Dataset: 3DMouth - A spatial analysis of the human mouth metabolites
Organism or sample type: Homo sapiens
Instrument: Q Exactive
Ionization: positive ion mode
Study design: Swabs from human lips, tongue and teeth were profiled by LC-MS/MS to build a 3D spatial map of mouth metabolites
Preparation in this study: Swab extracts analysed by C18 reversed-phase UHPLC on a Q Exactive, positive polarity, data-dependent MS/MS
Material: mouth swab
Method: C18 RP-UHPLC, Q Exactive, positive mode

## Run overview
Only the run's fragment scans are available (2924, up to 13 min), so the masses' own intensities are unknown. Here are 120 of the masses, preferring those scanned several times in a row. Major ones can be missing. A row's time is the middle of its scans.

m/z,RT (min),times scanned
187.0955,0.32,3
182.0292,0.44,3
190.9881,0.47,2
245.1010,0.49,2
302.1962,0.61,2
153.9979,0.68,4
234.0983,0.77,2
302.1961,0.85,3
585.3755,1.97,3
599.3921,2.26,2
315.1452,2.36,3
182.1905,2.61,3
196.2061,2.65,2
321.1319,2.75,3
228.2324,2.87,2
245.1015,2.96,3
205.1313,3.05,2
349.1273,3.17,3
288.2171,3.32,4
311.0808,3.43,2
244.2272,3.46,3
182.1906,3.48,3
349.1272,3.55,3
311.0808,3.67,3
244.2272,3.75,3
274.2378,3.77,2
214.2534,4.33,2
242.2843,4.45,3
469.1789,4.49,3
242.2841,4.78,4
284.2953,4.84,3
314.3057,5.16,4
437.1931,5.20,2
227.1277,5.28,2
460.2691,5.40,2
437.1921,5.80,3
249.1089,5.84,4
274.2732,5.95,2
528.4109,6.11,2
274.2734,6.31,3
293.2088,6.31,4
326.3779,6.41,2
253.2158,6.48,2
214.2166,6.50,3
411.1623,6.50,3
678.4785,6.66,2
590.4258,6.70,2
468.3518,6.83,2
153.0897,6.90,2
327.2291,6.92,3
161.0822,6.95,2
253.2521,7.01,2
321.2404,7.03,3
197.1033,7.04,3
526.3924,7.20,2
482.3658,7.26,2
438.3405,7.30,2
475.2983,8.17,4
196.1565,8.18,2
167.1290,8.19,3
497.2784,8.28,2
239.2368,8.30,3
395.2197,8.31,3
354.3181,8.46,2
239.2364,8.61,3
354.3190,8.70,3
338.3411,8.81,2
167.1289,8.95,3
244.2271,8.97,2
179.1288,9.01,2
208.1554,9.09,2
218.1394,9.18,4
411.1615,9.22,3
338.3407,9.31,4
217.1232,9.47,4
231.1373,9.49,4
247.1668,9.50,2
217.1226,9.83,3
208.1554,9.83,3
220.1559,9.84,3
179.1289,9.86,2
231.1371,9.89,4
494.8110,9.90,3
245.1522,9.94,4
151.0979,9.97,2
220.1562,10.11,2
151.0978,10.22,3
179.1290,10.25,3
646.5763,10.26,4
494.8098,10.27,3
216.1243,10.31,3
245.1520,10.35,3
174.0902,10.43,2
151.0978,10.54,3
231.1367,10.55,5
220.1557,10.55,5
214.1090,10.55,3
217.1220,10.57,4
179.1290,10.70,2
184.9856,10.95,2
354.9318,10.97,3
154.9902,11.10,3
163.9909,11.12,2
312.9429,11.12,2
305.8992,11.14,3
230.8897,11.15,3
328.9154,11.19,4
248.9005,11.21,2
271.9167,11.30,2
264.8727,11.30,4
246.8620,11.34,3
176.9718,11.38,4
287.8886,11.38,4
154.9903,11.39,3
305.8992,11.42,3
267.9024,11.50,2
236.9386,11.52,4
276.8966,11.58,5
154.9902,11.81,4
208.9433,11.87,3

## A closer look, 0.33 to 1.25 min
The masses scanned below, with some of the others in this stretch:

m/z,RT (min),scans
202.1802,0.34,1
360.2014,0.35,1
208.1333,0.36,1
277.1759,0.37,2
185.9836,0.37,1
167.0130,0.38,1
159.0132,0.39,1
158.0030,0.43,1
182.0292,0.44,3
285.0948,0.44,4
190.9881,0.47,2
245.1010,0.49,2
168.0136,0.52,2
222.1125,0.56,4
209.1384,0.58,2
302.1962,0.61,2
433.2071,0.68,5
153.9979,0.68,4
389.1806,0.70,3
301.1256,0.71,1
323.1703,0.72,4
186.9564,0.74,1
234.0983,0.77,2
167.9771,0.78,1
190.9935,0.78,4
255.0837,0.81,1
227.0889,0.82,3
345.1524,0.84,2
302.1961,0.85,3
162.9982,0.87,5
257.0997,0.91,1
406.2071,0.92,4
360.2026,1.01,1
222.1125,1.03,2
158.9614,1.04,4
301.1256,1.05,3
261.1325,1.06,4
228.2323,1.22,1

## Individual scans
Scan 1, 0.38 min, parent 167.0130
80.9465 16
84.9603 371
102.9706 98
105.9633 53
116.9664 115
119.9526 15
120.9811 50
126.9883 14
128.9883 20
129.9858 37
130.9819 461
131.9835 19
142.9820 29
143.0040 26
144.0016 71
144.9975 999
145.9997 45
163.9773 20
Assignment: Reads as inorganic or metal-containing ion.

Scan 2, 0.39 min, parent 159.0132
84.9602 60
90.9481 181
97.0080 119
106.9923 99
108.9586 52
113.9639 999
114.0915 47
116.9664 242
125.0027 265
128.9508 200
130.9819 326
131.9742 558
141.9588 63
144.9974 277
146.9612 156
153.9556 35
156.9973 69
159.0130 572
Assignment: Reads as inorganic or metal-containing ion.

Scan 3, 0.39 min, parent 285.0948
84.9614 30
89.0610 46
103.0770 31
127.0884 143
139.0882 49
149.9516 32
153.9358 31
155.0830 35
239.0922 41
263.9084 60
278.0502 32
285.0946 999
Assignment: Tentative composition C11H18NaO7+. Another ion of the same compound would help confirm this.

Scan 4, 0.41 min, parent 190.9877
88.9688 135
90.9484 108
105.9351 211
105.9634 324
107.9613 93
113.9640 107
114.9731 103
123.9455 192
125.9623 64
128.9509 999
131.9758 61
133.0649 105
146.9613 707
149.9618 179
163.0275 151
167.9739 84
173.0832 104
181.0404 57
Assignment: Reads as inorganic or metal-containing ion.

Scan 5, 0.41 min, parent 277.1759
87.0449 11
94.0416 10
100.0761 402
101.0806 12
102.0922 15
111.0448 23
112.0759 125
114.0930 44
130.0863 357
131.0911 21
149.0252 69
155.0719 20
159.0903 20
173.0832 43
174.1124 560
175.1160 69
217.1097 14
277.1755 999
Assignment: C12H25N2O5+; most likely C12H24N2O5 as [M+H]+. No structure assigned. Likely class: Oxazinanes. A better scan would help confirm this.
Candidates for C12H24N2O5 [M+H]+, with the chance of each:
- [O-][N+]1(CCOCC[N+]2([O-])CCOCC2)CCOCC1 (in silico): 0.13
- 4-[2-(2-morpholin-4-yloxyethoxy)ethoxy]morpholine, C(CON1CCOCC1)OCCON1CCOCC1: 0.03
- not listed: 0.84

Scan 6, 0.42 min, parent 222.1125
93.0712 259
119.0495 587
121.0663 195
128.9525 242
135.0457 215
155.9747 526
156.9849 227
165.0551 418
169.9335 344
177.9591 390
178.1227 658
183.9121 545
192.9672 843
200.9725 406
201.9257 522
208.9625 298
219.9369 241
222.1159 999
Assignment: Losses from the precursor: CO2 to 178.1227. Low-mass fragments fit 121.0663 C8H9O+, 93.0712 C7H9+. Formula: undetermined. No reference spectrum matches.

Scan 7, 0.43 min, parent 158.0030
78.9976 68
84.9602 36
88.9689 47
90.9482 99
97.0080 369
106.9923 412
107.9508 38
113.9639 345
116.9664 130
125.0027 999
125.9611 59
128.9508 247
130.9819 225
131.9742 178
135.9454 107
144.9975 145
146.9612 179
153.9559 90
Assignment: Reads as inorganic or metal-containing ion.

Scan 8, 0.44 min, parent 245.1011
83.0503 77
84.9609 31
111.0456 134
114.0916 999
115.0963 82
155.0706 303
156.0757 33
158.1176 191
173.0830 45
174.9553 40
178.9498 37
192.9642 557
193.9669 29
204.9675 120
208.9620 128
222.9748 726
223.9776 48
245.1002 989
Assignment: Low-mass fragments fit 83.0503 C5H7O+. Formula: undetermined. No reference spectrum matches.

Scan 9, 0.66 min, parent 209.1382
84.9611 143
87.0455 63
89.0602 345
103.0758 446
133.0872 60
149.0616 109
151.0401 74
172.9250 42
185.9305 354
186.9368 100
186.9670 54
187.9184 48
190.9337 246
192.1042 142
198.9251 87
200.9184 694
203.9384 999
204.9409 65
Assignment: Composition C9H21O5+; not identified further. Some main peaks are unassigned, so the spectrum may be mixed.

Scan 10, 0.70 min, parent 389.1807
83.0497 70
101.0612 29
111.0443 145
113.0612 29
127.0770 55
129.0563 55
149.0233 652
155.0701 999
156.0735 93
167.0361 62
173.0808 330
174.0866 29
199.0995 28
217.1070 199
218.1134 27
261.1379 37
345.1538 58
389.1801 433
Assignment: [M+H]+ of C18H28O9; best candidate, uncertain: 1,4,7,14,17-pentaoxacyclotricosane-8,13,18,23-tetrone, O=C1CCCCC(=O)OCCOC(=O)CCCCC(=O)OCCOCCO1.
Candidates for C18H28O9 [M+H]+, with the chance of each:
- 1,4,7,14,17-pentaoxacyclotricosane-8,13,18,23-tetrone, O=C1CCCCC(=O)OCCOC(=O)CCCCC(=O)OCCOCCO1: 0.65
- not listed: 0.35

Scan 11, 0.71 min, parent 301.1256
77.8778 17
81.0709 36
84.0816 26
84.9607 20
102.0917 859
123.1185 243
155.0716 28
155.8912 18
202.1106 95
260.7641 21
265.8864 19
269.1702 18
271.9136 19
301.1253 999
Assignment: Low-mass fragments fit 123.1185 C9H15+. Formula: undetermined. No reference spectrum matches.

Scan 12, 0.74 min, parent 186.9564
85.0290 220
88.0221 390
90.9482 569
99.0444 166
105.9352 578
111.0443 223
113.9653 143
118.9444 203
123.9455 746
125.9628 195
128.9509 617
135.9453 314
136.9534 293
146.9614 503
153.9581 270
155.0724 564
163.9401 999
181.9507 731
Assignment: Reads as inorganic or metal-containing ion.

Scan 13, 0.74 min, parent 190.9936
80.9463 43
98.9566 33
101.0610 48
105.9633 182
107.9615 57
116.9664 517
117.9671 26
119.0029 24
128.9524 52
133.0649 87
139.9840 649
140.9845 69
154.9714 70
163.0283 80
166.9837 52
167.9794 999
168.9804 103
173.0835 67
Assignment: Reads as inorganic or metal-containing ion.

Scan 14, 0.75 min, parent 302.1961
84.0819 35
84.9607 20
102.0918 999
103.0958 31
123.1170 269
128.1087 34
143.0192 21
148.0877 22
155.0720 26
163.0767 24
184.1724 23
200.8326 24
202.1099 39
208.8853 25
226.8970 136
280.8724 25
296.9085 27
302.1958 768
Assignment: [M+H]+ of C15H27NO5; best candidate, uncertain: CC1(C)CC(OC(=O)CCC(=O)O)CC(C)(C)N1CCO.
Candidates for C15H27NO5 [M+H]+, with the chance of each:
- CC1(C)CC(OC(=O)CCC(=O)O)CC(C)(C)N1CCO: 0.63
- CC1(C)CC(O)CC(C)(C)N1CCOC(=O)CCC(=O)O: 0.05
- CCON1C(C)(C)CC(OC(=O)CCC(=O)O)CC1(C)C: 0.04
- CC(O)N1C(C)(C)CC(OC(=O)CCC(=O)O)CC1(C)C: 0.03
- not listed: 0.25

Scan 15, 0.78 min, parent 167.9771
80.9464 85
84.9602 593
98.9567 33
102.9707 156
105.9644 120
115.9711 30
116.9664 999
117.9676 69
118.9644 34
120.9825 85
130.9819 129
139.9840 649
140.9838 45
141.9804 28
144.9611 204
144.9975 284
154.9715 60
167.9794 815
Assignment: Reads as inorganic or metal-containing ion.

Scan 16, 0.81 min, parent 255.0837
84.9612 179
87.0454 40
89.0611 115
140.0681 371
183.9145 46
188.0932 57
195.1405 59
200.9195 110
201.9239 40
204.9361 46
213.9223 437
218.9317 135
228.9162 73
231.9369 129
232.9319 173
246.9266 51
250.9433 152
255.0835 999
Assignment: Low-mass fragments fit 89.0611 C4H9O2+, 87.0454 C4H7O2+. Commonly read as 89.0611 (polyethylene glycol unit), though other structures fit. Formula: undetermined. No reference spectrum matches.

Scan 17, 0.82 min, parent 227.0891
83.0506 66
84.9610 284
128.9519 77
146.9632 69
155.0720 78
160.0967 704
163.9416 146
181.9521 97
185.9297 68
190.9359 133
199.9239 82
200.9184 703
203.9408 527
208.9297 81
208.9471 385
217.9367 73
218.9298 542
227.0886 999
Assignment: Reads as inorganic or metal-containing ion.

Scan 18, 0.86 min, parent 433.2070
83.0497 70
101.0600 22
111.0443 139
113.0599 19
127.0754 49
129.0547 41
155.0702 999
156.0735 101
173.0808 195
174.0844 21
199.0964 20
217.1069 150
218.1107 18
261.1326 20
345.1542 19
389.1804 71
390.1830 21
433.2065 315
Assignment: [M+H]+ of C20H32O10; best candidate, uncertain: 1,4,7,14,17,20-hexaoxacyclohexacosane-8,13,21,26-tetrone, O=C1CCCCC(=O)OCCOCCOC(=O)CCCCC(=O)OCCOCCO1.
Candidates for C20H32O10 [M+H]+, with the chance of each:
- 1,4,7,14,17,20-hexaoxacyclohexacosane-8,13,21,26-tetrone, O=C1CCCCC(=O)OCCOCCOC(=O)CCCCC(=O)OCCOCCO1: 0.67
- not listed: 0.33

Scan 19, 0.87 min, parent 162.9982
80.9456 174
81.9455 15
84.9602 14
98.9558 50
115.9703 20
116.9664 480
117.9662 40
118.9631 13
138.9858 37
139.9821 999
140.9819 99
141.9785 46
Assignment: Reads as inorganic or metal-containing ion.

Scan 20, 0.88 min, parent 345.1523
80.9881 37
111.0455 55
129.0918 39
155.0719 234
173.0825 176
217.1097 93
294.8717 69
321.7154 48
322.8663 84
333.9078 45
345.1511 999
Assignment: Tentative composition C14H26NaO8+. Another ion of the same compound would help confirm this.

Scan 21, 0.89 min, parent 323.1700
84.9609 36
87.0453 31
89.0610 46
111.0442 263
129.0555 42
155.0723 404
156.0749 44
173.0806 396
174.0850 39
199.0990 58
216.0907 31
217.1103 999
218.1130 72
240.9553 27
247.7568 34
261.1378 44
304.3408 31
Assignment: Fragments: 173.0806 C8H13O4+, 155.0723 C8H11O3+, 129.0555 C6H9O3+, 111.0442 C6H7O2+, 89.0610 C4H9O2+. Composition C14H27O8+; not identified further. Likely class: Fatty Acyls.

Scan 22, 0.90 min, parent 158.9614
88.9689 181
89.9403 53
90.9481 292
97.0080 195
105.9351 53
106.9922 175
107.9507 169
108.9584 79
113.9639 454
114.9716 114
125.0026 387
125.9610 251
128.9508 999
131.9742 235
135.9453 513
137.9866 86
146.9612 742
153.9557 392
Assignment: Reads as salt cluster ion.

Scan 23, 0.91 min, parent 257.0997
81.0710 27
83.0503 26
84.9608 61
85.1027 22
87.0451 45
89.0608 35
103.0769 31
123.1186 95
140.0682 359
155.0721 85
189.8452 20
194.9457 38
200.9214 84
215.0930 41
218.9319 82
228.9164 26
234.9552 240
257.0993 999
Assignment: Tentative composition C10H18NaO6+. Another ion of the same compound would help confirm this.

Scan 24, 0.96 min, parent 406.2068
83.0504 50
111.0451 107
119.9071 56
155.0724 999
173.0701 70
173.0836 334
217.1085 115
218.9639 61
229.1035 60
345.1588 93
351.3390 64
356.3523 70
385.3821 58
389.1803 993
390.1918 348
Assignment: Losses from the precursor: NH3 to 389.1803. Peaks explained: 389.1803 C18H29O9+, 217.1085 C10H17O5+. Composition C18H32NO9+; not identified further. Likely class: Carboxylic acids and derivatives.

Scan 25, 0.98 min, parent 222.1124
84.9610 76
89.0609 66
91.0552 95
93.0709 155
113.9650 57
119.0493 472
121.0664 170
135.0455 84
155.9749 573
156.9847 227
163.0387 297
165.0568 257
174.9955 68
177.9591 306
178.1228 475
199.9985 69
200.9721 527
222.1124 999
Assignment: Losses from the precursor: CO2 to 178.1228, C3H9N to 163.0387, C5H7NO3 to 93.0709. Composition C12H16NO3+; not identified further.

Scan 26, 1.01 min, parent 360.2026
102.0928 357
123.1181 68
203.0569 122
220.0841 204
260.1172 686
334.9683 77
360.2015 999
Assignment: Composition C17H30NO7+; not identified further. A better scan would help confirm this.

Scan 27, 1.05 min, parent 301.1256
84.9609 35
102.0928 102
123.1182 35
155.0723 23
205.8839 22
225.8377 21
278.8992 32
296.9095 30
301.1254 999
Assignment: Low-mass fragments fit 123.1182 C9H15+. Formula: undetermined. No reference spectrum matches.

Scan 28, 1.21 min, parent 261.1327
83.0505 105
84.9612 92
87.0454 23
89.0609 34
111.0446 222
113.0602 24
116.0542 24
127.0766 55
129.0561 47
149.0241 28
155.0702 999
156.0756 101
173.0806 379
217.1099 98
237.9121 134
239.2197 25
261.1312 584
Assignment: Likely magnesium adduct ion: MgC12H19N3O2+.

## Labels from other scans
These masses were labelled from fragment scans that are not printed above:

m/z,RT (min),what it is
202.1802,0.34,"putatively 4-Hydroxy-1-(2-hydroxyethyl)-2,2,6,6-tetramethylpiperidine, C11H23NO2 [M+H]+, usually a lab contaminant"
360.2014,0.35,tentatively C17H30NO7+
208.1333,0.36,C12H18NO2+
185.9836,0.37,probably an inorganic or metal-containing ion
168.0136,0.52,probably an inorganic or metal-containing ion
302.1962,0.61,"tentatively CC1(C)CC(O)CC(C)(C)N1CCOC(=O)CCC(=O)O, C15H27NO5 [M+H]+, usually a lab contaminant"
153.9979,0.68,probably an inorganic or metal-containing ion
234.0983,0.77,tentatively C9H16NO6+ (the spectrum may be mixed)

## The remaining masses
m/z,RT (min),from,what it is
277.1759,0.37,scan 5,probably C12H24N2O5 [M+H]+
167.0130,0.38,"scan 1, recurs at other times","probably an inorganic or metal-containing ion (perhaps background, or a peak's tail)"
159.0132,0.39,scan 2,probably an inorganic or metal-containing ion
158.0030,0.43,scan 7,probably an inorganic or metal-containing ion
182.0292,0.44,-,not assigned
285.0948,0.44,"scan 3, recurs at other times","tentatively C11H18NaO7+ (perhaps background, or a peak's tail)"
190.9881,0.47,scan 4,probably an inorganic or metal-containing ion
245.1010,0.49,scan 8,not assigned
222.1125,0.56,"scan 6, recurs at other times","not assigned (perhaps background, or a peak's tail)"
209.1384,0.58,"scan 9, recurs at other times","probably C9H21O5+ (the spectrum may be mixed) (perhaps background, or a peak's tail)"
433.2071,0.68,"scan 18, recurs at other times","tentatively 1,4,7,14,17,20-hexaoxacyclohexacosane-8,13,21,26-tetrone, C20H32O10 [M+H]+, usually a lab contaminant (perhaps background, or a peak's tail)"
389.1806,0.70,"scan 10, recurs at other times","tentatively 1,4,7,14,17-pentaoxacyclotricosane-8,13,18,23-tetrone, C18H28O9 [M+H]+, usually a lab contaminant (perhaps background, or a peak's tail)"
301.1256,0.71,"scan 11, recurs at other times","not assigned (perhaps background, or a peak's tail)"
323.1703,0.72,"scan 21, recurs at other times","C14H27O8+ (perhaps background, or a peak's tail)"
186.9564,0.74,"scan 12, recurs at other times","probably an inorganic or metal-containing ion (perhaps background, or a peak's tail)"
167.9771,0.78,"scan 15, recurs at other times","probably an inorganic or metal-containing ion (perhaps background, or a peak's tail)"
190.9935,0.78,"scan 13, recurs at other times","probably an inorganic or metal-containing ion (perhaps background, or a peak's tail)"
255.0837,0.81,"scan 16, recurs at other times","not assigned (perhaps background, or a peak's tail)"
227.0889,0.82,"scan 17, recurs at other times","probably an inorganic or metal-containing ion (perhaps background, or a peak's tail)"
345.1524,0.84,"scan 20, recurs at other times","tentatively C14H26NaO8+ (perhaps background, or a peak's tail)"
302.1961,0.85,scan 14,"tentatively CC1(C)CC(OC(=O)CCC(=O)O)CC(C)(C)N1CCO, C15H27NO5 [M+H]+, usually a lab contaminant"
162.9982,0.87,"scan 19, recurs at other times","probably an inorganic or metal-containing ion (perhaps background, or a peak's tail)"
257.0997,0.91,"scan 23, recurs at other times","tentatively C10H18NaO6+ (perhaps background, or a peak's tail)"
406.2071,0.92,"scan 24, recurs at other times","C18H32NO9+ (perhaps background, or a peak's tail)"
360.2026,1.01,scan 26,probably C17H30NO7+
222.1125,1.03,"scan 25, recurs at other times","C12H16NO3+ (perhaps background, or a peak's tail)"
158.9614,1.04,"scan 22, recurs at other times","probably a salt cluster ion (perhaps background, or a peak's tail)"
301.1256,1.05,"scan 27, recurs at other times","not assigned (perhaps background, or a peak's tail)"
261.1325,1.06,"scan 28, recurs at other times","probably a magnesium adduct ion (perhaps background, or a peak's tail)"
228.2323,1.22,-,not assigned